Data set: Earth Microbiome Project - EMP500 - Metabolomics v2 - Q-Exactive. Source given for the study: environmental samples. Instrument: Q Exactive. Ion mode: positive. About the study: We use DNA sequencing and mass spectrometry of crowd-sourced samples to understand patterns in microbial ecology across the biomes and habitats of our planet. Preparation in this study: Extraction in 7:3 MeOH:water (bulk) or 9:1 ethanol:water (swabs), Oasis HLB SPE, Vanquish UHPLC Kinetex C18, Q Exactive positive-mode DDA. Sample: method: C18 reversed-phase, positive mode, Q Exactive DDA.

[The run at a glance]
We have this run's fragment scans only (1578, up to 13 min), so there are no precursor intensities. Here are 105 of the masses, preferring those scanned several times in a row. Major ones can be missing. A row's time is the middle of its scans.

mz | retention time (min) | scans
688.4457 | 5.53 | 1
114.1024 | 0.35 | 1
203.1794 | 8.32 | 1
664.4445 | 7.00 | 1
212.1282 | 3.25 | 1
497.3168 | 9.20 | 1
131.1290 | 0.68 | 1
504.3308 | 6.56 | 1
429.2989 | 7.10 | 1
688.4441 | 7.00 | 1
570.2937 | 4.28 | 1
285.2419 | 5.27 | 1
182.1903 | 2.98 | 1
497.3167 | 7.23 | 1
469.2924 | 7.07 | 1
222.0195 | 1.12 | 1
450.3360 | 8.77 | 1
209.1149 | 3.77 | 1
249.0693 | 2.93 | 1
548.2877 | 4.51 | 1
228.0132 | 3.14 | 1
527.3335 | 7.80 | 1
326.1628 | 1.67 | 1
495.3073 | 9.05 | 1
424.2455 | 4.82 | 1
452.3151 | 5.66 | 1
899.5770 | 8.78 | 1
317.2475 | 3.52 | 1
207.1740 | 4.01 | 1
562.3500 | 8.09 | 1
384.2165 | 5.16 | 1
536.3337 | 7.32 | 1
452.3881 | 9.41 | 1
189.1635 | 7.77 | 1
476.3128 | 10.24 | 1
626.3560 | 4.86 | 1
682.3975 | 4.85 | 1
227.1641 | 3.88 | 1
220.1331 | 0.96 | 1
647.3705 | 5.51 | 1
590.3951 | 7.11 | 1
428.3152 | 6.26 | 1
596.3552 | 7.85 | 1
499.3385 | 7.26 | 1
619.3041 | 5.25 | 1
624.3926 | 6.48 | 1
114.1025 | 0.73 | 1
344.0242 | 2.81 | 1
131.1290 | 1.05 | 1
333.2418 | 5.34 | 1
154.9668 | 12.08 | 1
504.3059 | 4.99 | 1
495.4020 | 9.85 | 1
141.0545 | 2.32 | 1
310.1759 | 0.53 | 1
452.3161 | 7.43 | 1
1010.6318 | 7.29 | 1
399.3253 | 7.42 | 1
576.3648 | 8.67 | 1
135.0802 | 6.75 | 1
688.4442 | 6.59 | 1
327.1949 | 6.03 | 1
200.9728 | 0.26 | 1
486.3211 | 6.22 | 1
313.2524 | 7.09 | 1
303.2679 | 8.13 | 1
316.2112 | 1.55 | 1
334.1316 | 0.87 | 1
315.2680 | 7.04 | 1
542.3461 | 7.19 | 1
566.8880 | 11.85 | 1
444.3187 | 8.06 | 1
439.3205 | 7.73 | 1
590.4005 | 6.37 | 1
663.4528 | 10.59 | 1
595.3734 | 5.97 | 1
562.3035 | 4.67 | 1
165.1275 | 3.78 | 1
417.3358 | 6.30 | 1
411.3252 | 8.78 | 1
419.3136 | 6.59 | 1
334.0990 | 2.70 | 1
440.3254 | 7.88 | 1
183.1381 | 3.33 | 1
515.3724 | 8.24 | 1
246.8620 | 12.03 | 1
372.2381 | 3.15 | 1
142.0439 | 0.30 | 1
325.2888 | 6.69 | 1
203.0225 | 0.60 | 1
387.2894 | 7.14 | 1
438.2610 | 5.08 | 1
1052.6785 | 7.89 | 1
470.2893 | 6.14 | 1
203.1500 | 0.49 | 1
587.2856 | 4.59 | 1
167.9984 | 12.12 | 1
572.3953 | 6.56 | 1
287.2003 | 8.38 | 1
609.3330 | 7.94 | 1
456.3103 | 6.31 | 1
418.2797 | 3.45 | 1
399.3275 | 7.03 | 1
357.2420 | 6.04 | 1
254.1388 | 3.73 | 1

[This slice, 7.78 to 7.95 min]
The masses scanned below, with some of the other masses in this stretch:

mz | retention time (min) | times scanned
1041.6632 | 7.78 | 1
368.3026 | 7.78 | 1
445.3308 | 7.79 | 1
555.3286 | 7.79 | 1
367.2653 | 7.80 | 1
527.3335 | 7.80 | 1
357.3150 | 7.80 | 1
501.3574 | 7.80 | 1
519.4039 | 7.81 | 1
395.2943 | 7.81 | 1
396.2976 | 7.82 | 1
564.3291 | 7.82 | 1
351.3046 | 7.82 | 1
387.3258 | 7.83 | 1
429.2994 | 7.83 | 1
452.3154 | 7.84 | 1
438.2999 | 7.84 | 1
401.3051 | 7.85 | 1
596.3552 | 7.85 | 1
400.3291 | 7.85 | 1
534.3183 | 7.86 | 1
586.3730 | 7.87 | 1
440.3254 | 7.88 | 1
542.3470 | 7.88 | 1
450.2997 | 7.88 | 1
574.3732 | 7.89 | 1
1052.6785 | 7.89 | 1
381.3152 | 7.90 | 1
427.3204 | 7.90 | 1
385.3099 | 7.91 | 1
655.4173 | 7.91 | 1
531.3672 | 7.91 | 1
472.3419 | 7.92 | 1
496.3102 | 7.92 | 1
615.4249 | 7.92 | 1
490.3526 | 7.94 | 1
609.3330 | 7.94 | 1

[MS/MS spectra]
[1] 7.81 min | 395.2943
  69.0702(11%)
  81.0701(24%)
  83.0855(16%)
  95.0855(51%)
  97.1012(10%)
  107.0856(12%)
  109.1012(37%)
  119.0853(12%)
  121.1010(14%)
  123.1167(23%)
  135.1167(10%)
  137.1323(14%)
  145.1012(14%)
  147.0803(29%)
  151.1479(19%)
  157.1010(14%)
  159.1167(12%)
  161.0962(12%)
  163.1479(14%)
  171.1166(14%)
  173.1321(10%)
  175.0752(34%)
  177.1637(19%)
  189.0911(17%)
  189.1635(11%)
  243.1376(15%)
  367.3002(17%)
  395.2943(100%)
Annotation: Ion formula C27H39O2+; adduct and structure open. (p = 0.99).
Fragment ions:
395.2943 precursor
367.3002 C26H39O+ (loss of CO)
243.1376 C16H19O2+
189.1635 C14H21+
189.0911 C12H13O2+
177.1637 C13H21+
175.0752 C11H11O2+
173.1321 C13H17+
171.1166 C13H15+
163.1479 C12H19+
161.0962 C11H13O+
159.1167 C12H15+
157.1010 C12H13+
151.1479 C11H19+
147.0803 C10H11O+
145.1012 C11H13+
137.1323 C10H17+
119.0853 C9H11+
109.1012 C8H13+
107.0856 C8H11+
97.1012 C7H13+
95.0855 C7H11+
83.0855 C6H11+
81.0701 C6H9+
69.0702 C5H9+

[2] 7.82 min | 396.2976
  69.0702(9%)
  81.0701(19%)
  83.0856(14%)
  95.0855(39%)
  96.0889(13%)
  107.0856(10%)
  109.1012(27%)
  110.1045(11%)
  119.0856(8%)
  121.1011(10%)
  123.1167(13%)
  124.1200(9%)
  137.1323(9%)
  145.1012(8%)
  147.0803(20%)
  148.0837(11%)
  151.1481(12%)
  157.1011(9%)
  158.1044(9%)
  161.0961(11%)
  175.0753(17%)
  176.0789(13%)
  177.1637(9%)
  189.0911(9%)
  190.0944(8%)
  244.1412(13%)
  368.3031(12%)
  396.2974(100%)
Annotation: Best ion formula, uncertain: C27H39O2+. What was isolated is the M+1 isotope of that ion. (p = 0.79)

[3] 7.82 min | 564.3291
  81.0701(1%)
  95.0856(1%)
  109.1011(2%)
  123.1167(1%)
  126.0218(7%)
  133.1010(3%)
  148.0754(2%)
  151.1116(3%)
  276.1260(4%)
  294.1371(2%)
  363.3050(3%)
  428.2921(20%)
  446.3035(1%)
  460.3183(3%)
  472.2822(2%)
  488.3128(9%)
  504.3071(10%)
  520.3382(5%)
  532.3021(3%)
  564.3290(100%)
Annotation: Best ion formula, uncertain: C32H47NNaO6+. (p = 0.70).
Fragment ions:
564.3290 precursor
532.3021 C31H43NNaO5+ (loss of CH4O)
520.3382 C31H47NNaO4+ (loss of CO2)
504.3071 C30H43NNaO4+ (loss of C2H4O2)
488.3128 C30H43NNaO3+ (loss of C2H4O3)
472.2822 C29H39NNaO3+ (loss of C3H8O3)
460.3183 C29H43NNaO2+
428.2921 C28H39NNaO+
363.3050 C27H39+
151.1116 C10H15O+
148.0754 C9H10NO+
109.1011 C8H13+
95.0856 C7H11+
81.0701 C6H9+

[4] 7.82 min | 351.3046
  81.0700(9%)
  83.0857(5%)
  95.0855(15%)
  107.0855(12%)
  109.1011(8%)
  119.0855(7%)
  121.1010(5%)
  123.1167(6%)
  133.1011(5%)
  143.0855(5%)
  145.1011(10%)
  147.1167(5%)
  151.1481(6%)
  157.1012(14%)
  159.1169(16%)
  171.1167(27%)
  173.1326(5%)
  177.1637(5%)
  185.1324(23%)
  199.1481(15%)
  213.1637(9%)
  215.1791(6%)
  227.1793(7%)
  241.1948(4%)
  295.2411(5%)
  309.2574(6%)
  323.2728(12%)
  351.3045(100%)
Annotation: Best ion formula, uncertain: C26H39+. (p = 0.83).
Fragment ions:
351.3045 precursor
323.2728 C24H35+ (loss of C2H4)
309.2574 C23H33+ (loss of C3H6)
295.2411 C22H31+ (loss of C4H8)
241.1948 C18H25+
227.1793 C17H23+
215.1791 C16H23+
213.1637 C16H21+
199.1481 C15H19+
185.1324 C14H17+
177.1637 C13H21+
173.1326 C13H17+
171.1167 C13H15+
159.1169 C12H15+
157.1012 C12H13+
151.1481 C11H19+
147.1167 C11H15+
145.1011 C11H13+
143.0855 C11H11+
119.0855 C9H11+
109.1011 C8H13+
107.0855 C8H11+
95.0855 C7H11+
83.0857 C6H11+
81.0700 C6H9+

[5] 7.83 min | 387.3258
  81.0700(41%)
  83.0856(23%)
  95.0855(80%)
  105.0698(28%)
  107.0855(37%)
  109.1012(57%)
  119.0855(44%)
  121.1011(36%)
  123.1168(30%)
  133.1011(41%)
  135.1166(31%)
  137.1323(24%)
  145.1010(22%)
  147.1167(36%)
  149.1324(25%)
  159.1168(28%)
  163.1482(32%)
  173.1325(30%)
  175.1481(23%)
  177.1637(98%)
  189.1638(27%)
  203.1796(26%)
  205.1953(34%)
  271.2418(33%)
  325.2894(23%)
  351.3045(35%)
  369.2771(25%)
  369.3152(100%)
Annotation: Ion formula C26H43O2+; adduct and structure open. (p = 1.00).
Fragment ions:
369.3152 C26H41O+ (loss of H2O)
351.3045 C26H39+ (loss of 2 H2O)
325.2894 C24H37+ (loss of C2H6O2)
271.2418 C20H31+
205.1953 C15H25+
203.1796 C15H23+
189.1638 C14H21+
177.1637 C13H21+
175.1481 C13H19+
173.1325 C13H17+
163.1482 C12H19+
159.1168 C12H15+
149.1324 C11H17+
147.1167 C11H15+
145.1010 C11H13+
137.1323 C10H17+
119.0855 C9H11+
109.1012 C8H13+
107.0855 C8H11+
105.0698 C8H9+
95.0855 C7H11+
83.0856 C6H11+
81.0700 C6H9+

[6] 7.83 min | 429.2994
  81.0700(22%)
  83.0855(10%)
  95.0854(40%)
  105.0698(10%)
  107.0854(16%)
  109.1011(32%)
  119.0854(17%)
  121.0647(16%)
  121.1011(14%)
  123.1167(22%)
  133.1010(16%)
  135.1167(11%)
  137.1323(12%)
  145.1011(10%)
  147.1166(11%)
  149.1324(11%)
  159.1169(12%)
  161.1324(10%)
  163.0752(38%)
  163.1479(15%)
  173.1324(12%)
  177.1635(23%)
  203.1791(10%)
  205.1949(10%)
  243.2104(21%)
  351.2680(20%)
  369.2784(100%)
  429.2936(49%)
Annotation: Best ion formula, uncertain: C27H41O4+. This scan alone may not settle the call. (p = 0.88).
Fragment ions:
369.2784 C25H37O2+ (loss of C2H4O2)
351.2680 C25H35O+ (loss of C2H6O3)
243.2104 C18H27+
205.1949 C15H25+
203.1791 C15H23+
177.1635 C13H21+
173.1324 C13H17+
163.1479 C12H19+
163.0752 C10H11O2+
161.1324 C12H17+
159.1169 C12H15+
149.1324 C11H17+
147.1166 C11H15+
145.1011 C11H13+
137.1323 C10H17+
121.0647 C8H9O+
119.0854 C9H11+
109.1011 C8H13+
107.0854 C8H11+
105.0698 C8H9+
95.0854 C7H11+
83.0855 C6H11+
81.0700 C6H9+

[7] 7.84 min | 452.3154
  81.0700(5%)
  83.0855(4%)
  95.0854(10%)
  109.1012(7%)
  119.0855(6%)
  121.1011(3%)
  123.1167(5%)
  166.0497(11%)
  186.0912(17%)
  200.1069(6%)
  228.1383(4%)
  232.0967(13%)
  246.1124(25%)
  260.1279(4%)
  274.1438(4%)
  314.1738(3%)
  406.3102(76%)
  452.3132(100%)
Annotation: Ion formula C29H42NO3+; adduct and structure open. (p = 1.00).
Fragment ions:
452.3132 precursor
406.3102 C28H40NO+ (loss of CH2O2)
314.1738 C19H24NO3+
274.1438 C16H20NO3+
260.1279 C15H18NO3+
246.1124 C14H16NO3+
232.0967 C13H14NO3+
228.1383 C15H18NO+
200.1069 C13H14NO+
186.0912 C12H12NO+
166.0497 C8H8NO3+
119.0855 C9H11+
109.1012 C8H13+
95.0854 C7H11+
83.0855 C6H11+
81.0700 C6H9+

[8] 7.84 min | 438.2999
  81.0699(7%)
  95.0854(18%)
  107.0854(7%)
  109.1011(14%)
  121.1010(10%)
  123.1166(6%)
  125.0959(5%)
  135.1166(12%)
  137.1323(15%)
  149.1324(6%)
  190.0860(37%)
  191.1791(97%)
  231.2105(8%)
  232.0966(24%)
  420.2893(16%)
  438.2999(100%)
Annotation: Ion formula C28H40NO3+; adduct and structure open. (p = 0.98).
Fragment ions:
438.2999 precursor
420.2893 C28H38NO2+ (loss of H2O)
232.0966 C13H14NO3+
231.2105 C17H27+
191.1791 C14H23+
190.0860 C11H12NO2+
149.1324 C11H17+
137.1323 C10H17+
125.0959 C8H13O+
109.1011 C8H13+
107.0854 C8H11+
95.0854 C7H11+
81.0699 C6H9+

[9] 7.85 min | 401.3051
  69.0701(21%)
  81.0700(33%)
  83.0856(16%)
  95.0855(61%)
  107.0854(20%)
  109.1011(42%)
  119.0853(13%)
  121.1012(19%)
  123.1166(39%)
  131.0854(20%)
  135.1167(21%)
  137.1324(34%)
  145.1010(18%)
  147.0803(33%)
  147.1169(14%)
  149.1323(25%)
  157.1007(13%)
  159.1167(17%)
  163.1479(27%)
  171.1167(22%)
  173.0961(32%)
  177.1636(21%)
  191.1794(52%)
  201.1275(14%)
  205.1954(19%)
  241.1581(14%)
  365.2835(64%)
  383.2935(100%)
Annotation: Ion formula C26H41O3+; adduct and structure open. (p = 1.00).
Fragment ions:
383.2935 C26H39O2+ (loss of H2O)
365.2835 C26H37O+ (loss of 2 H2O)
241.1581 C17H21O+
205.1954 C15H25+
201.1275 C14H17O+
191.1794 C14H23+
177.1636 C13H21+
173.0961 C12H13O+
171.1167 C13H15+
163.1479 C12H19+
159.1167 C12H15+
157.1007 C12H13+
149.1323 C11H17+
147.1169 C11H15+
147.0803 C10H11O+
145.1010 C11H13+
137.1324 C10H17+
131.0854 C10H11+
119.0853 C9H11+
109.1011 C8H13+
107.0854 C8H11+
95.0855 C7H11+
83.0856 C6H11+
81.0700 C6H9+
69.0701 C5H9+

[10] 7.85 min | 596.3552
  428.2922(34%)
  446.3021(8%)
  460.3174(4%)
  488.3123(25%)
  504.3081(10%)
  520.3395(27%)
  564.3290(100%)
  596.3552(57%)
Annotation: C33H51NNaO7+; most likely C33H51NO7 as [M+Na]+. No structure assigned. (p = 0.81).
Fragment ions:
596.3552 precursor
564.3290 C32H47NNaO6+ (loss of CH4O)
520.3395 C31H47NNaO4+ (loss of C2H4O3)
504.3081 C30H43NNaO4+ (loss of C3H8O3)
488.3123 C30H43NNaO3+
460.3174 C29H43NNaO2+
446.3021 C28H41NNaO2+
428.2922 C28H39NNaO+

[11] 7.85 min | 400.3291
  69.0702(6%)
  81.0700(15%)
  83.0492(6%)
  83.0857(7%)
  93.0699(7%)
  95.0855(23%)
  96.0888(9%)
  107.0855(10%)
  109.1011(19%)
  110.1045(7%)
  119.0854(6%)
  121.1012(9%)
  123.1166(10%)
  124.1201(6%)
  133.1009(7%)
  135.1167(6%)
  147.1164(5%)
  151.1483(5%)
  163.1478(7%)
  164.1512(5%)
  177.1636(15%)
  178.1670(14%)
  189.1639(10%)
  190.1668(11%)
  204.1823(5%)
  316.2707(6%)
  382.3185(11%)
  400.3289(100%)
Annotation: Ion formula C27H43O2+; adduct and structure open. What was isolated is the M+1 isotope of that ion. (p = 0.94)

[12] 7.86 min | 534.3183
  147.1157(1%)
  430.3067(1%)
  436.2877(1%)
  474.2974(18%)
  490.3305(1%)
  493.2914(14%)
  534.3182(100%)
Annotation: Precursor loses C2H4O2 to 474.2974. Tentative formulas, best first: C26H49NO8P+ 0.74; C31H45NNaO5+ 0.11. Top candidate: [M+H]+ of C26H48NO8P. Under C26H49NO8P+: fragments: 493.2914 C24H46O8P+, 490.3305 C25H49NO6P+, 474.2974 C24H45NO6P+, 430.3067 C23H45NO4P+, 147.1157 C11H15+. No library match.

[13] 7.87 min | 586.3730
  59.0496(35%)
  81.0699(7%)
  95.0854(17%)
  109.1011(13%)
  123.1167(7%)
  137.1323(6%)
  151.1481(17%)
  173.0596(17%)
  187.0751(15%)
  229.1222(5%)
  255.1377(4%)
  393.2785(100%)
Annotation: Best ion formula, uncertain: C34H52NO7+. (p = 0.81).
Fragment ions:
393.2785 C27H37O2+
255.1377 C17H19O2+
229.1222 C15H17O2+
187.0751 C12H11O2+
173.0596 C11H9O2+
151.1481 C11H19+
137.1323 C10H17+
109.1011 C8H13+
95.0854 C7H11+
81.0699 C6H9+
59.0496 C3H7O+
Possible structures for C34H48O7 [M+NH4]+ (probability):
CC(C)(O)CCC(OC(=O)c1ccccc1)C(C)(O)C1CCC2(O)C3=CC(=O)C4CC(O)CCC4(C)C3CCC12C: 14%
none of these: 86%

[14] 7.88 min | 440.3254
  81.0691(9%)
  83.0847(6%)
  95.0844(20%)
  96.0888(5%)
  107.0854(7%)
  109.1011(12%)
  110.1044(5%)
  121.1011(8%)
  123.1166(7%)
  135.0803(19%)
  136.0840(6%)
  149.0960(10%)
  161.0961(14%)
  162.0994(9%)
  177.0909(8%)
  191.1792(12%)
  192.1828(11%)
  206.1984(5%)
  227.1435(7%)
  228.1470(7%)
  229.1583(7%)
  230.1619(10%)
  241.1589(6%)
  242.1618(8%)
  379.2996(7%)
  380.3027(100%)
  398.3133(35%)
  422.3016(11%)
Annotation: Fragments with one fitting formula: 149.0960 C10H13O+, 135.0803 C9H11O+, 109.1011 C8H13+, 107.0854 C8H11+. No formula scored well. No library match.

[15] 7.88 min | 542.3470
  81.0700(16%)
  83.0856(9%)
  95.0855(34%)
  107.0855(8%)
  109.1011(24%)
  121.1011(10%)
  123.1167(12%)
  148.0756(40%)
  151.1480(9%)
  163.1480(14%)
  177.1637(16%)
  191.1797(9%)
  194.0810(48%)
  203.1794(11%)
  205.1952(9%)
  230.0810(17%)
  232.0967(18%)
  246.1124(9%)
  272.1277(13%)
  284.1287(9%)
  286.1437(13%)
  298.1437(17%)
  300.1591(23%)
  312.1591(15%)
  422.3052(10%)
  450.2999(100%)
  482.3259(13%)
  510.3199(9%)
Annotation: C32H48NO6+; most likely C32H47NO6 as [M+H]+. No structure assigned. (p = 0.94).
Fragment ions:
510.3199 C31H44NO5+ (loss of CH4O)
482.3259 C30H44NO4+ (loss of C2H4O2)
450.2999 C29H40NO3+ (loss of C3H8O3)
422.3052 C28H40NO2+
312.1591 C19H22NO3+
300.1591 C18H22NO3+
298.1437 C18H20NO3+
286.1437 C17H20NO3+
284.1287 C17H18NO3+
272.1277 C16H18NO3+
246.1124 C14H16NO3+
232.0967 C13H14NO3+
230.0810 C13H12NO3+
205.1952 C15H25+
203.1794 C15H23+
194.0810 C10H12NO3+
191.1797 C14H23+
177.1637 C13H21+
163.1480 C12H19+
151.1480 C11H19+
148.0756 C9H10NO+
109.1011 C8H13+
107.0855 C8H11+
95.0855 C7H11+
83.0856 C6H11+
81.0700 C6H9+

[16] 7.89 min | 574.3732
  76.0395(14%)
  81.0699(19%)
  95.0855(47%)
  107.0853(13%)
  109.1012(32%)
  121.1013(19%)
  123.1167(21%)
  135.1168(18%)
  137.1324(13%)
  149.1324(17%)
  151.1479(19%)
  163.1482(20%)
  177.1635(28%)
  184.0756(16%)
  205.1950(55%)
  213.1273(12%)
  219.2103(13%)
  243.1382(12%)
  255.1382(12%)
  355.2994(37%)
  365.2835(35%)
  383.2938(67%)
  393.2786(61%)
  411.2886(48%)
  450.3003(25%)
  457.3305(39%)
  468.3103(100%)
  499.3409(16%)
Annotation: Comes out with scan 10, and together they fit one molecule, C33H51NO7, as [M+Na]+ there and [M+H]+ here. The ion is then C33H52NO7+.
Fragment ions:
499.3409 C31H47O5+ (loss of C2H5NO2)
468.3103 C29H42NO4+
457.3305 C29H45O4+
411.2886 C27H39O3+
393.2786 C27H37O2+
383.2938 C26H39O2+
365.2835 C26H37O+
355.2994 C25H39O+
255.1382 C17H19O2+
243.1382 C16H19O2+
219.2103 C16H27+
213.1273 C15H17O+
205.1950 C15H25+
184.0756 C12H10NO+
177.1635 C13H21+
163.1482 C12H19+
151.1479 C11H19+
149.1324 C11H17+
137.1324 C10H17+
109.1012 C8H13+
107.0853 C8H11+
95.0855 C7H11+
81.0699 C6H9+
76.0395 C2H6NO2+

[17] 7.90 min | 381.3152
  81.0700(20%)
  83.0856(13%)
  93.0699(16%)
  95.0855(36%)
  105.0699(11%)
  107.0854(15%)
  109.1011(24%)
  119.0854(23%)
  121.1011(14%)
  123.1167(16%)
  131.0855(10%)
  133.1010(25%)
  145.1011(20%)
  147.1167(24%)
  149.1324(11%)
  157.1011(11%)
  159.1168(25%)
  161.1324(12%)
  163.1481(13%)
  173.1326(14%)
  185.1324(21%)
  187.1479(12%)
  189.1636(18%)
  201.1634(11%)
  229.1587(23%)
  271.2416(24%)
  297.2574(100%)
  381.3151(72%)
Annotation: Ion formula C27H41O+; adduct and structure open. (p = 1.00).
Fragment ions:
381.3151 precursor
297.2574 C22H33+ (loss of C5H8O)
271.2416 C20H31+
229.1587 C16H21O+
201.1634 C15H21+
189.1636 C14H21+
187.1479 C14H19+
185.1324 C14H17+
173.1326 C13H17+
163.1481 C12H19+
161.1324 C12H17+
159.1168 C12H15+
157.1011 C12H13+
149.1324 C11H17+
147.1167 C11H15+
145.1011 C11H13+
131.0855 C10H11+
119.0854 C9H11+
109.1011 C8H13+
107.0854 C8H11+
105.0699 C8H9+
95.0855 C7H11+
93.0699 C7H9+
83.0856 C6H11+
81.0700 C6H9+

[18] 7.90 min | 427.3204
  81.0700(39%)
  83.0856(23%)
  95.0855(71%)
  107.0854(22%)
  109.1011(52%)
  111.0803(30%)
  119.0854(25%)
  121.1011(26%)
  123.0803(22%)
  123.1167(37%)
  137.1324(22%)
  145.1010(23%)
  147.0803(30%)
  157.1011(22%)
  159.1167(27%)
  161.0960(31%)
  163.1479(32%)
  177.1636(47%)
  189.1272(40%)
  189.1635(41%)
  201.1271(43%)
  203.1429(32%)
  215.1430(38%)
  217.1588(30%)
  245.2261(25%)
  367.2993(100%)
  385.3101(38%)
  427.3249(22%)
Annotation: Ion formula C28H43O3+; adduct and structure open. (p = 0.99).
Fragment ions:
427.3249 precursor
385.3101 C26H41O2+ (loss of C2H2O)
367.2993 C26H39O+ (loss of C2H4O2)
245.2261 C18H29+
217.1588 C15H21O+
215.1430 C15H19O+
203.1429 C14H19O+
201.1271 C14H17O+
189.1635 C14H21+
189.1272 C13H17O+
177.1636 C13H21+
163.1479 C12H19+
161.0960 C11H13O+
159.1167 C12H15+
157.1011 C12H13+
147.0803 C10H11O+
145.1010 C11H13+
137.1324 C10H17+
123.0803 C8H11O+
119.0854 C9H11+
111.0803 C7H11O+
109.1011 C8H13+
107.0854 C8H11+
95.0855 C7H11+
83.0856 C6H11+
81.0700 C6H9+

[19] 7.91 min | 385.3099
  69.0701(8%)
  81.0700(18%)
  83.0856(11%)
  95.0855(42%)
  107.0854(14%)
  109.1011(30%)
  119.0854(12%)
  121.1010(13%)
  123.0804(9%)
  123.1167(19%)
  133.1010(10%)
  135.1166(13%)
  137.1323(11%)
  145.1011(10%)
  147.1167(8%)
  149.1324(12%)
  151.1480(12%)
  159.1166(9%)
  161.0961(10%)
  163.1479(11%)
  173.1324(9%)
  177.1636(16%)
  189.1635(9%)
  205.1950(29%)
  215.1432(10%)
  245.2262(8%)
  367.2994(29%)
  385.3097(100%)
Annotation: Ion formula C26H41O2+; adduct and structure open. (p = 1.00).
Fragment ions:
385.3097 precursor
367.2994 C26H39O+ (loss of H2O)
245.2262 C18H29+
215.1432 C15H19O+
205.1950 C15H25+
189.1635 C14H21+
177.1636 C13H21+
173.1324 C13H17+
163.1479 C12H19+
161.0961 C11H13O+
159.1166 C12H15+
151.1480 C11H19+
149.1324 C11H17+
147.1167 C11H15+
145.1011 C11H13+
137.1323 C10H17+
123.0804 C8H11O+
119.0854 C9H11+
109.1011 C8H13+
107.0854 C8H11+
95.0855 C7H11+
83.0856 C6H11+
81.0700 C6H9+
69.0701 C5H9+

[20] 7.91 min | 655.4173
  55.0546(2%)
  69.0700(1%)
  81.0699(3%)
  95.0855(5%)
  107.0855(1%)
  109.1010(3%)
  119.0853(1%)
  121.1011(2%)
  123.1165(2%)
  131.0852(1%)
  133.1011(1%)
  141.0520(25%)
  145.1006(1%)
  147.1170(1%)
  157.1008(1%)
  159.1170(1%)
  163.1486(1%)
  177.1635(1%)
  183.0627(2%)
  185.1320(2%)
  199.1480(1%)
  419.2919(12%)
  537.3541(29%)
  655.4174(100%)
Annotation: C37H60NaO8+; most likely C37H60O8 as [M+Na]+. No structure assigned. (p = 0.95).
Fragment ions:
655.4174 precursor
537.3541 C32H50NaO5+
419.2919 C27H40NaO2+
199.1480 C15H19+
185.1320 C14H17+
183.0627 C7H12NaO4+
177.1635 C13H21+
163.1486 C12H19+
159.1170 C12H15+
157.1008 C12H13+
147.1170 C11H15+
145.1006 C11H13+
141.0520 C5H10NaO3+
131.0852 C10H11+
119.0853 C9H11+
109.1010 C8H13+
107.0855 C8H11+
95.0855 C7H11+
81.0699 C6H9+
69.0700 C5H9+
55.0546 C4H7+

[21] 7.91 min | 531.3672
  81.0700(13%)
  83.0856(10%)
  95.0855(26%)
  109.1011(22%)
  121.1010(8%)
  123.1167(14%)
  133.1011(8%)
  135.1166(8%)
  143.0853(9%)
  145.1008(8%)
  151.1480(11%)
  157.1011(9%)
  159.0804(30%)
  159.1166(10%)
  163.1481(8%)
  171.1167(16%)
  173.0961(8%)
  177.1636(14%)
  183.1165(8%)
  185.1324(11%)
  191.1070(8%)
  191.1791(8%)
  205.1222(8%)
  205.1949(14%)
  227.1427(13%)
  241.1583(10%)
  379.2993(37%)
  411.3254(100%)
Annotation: Ion formula C32H51O6+; adduct and structure open. (p = 0.99).
Fragment ions:
411.3254 C28H43O2+
379.2993 C27H39O+
241.1583 C17H21O+
227.1427 C16H19O+
205.1949 C15H25+
205.1222 C13H17O2+
191.1791 C14H23+
191.1070 C12H15O2+
185.1324 C14H17+
183.1165 C14H15+
177.1636 C13H21+
173.0961 C12H13O+
171.1167 C13H15+
163.1481 C12H19+
159.1166 C12H15+
159.0804 C11H11O+
157.1011 C12H13+
151.1480 C11H19+
145.1008 C11H13+
143.0853 C11H11+
109.1011 C8H13+
95.0855 C7H11+
83.0856 C6H11+
81.0700 C6H9+

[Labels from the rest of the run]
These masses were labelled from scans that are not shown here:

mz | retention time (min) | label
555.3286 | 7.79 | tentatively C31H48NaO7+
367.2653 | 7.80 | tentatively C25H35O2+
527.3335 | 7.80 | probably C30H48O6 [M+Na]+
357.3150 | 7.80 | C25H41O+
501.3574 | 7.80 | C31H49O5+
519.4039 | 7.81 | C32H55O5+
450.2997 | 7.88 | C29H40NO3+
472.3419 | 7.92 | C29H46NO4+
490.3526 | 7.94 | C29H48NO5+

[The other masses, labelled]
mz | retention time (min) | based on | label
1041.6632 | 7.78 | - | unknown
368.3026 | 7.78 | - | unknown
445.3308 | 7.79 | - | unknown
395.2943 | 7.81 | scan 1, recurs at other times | C27H39O2+ (perhaps background, or a peak's tail)
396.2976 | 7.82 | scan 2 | perhaps an isotope peak of C27H39O2+
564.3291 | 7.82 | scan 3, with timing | probably [M+Na]+ of the molecule that gives 542.3470 (C32H47NO6)
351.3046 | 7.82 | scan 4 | tentatively C26H39+
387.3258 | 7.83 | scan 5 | C26H43O2+
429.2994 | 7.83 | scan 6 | tentatively C27H41O4+
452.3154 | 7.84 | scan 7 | C29H42NO3+
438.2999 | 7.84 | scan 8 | C28H40NO3+
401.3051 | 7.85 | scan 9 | C26H41O3+
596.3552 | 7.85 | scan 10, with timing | probably [M+Na]+ of the molecule that gives 574.3732 (C33H51NO7)
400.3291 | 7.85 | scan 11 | perhaps an isotope peak of C27H43O2+
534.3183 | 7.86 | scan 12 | unknown
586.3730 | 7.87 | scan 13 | tentatively C34H52NO7+
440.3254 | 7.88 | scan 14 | unknown
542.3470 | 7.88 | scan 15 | probably C32H47NO6 [M+H]+
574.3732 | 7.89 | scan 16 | probably C33H51NO7 [M+H]+
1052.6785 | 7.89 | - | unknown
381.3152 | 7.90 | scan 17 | C27H41O+
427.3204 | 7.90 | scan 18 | C28H43O3+
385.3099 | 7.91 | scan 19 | C26H41O2+
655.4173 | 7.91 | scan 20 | probably C37H60O8 [M+Na]+
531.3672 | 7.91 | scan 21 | C32H51O6+
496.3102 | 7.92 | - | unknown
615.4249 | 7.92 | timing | probably [M+H-H2O]+ of the molecule that gives 655.4173 (C37H60O8)
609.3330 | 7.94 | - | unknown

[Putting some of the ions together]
- At 7.88 min, 2 masses probably come from one molecule, C32H47NO6: 542.3470 [M+H]+ and 564.3291 [M+Na]+.
- At 7.89 min, 2 masses probably come from one molecule, C33H51NO7: 574.3732 [M+H]+ and 596.3552 [M+Na]+.
- At 7.91 min, 2 masses probably come from one molecule, C37H60O8: 655.4173 [M+Na]+ and 615.4249 [M+H-H2O]+.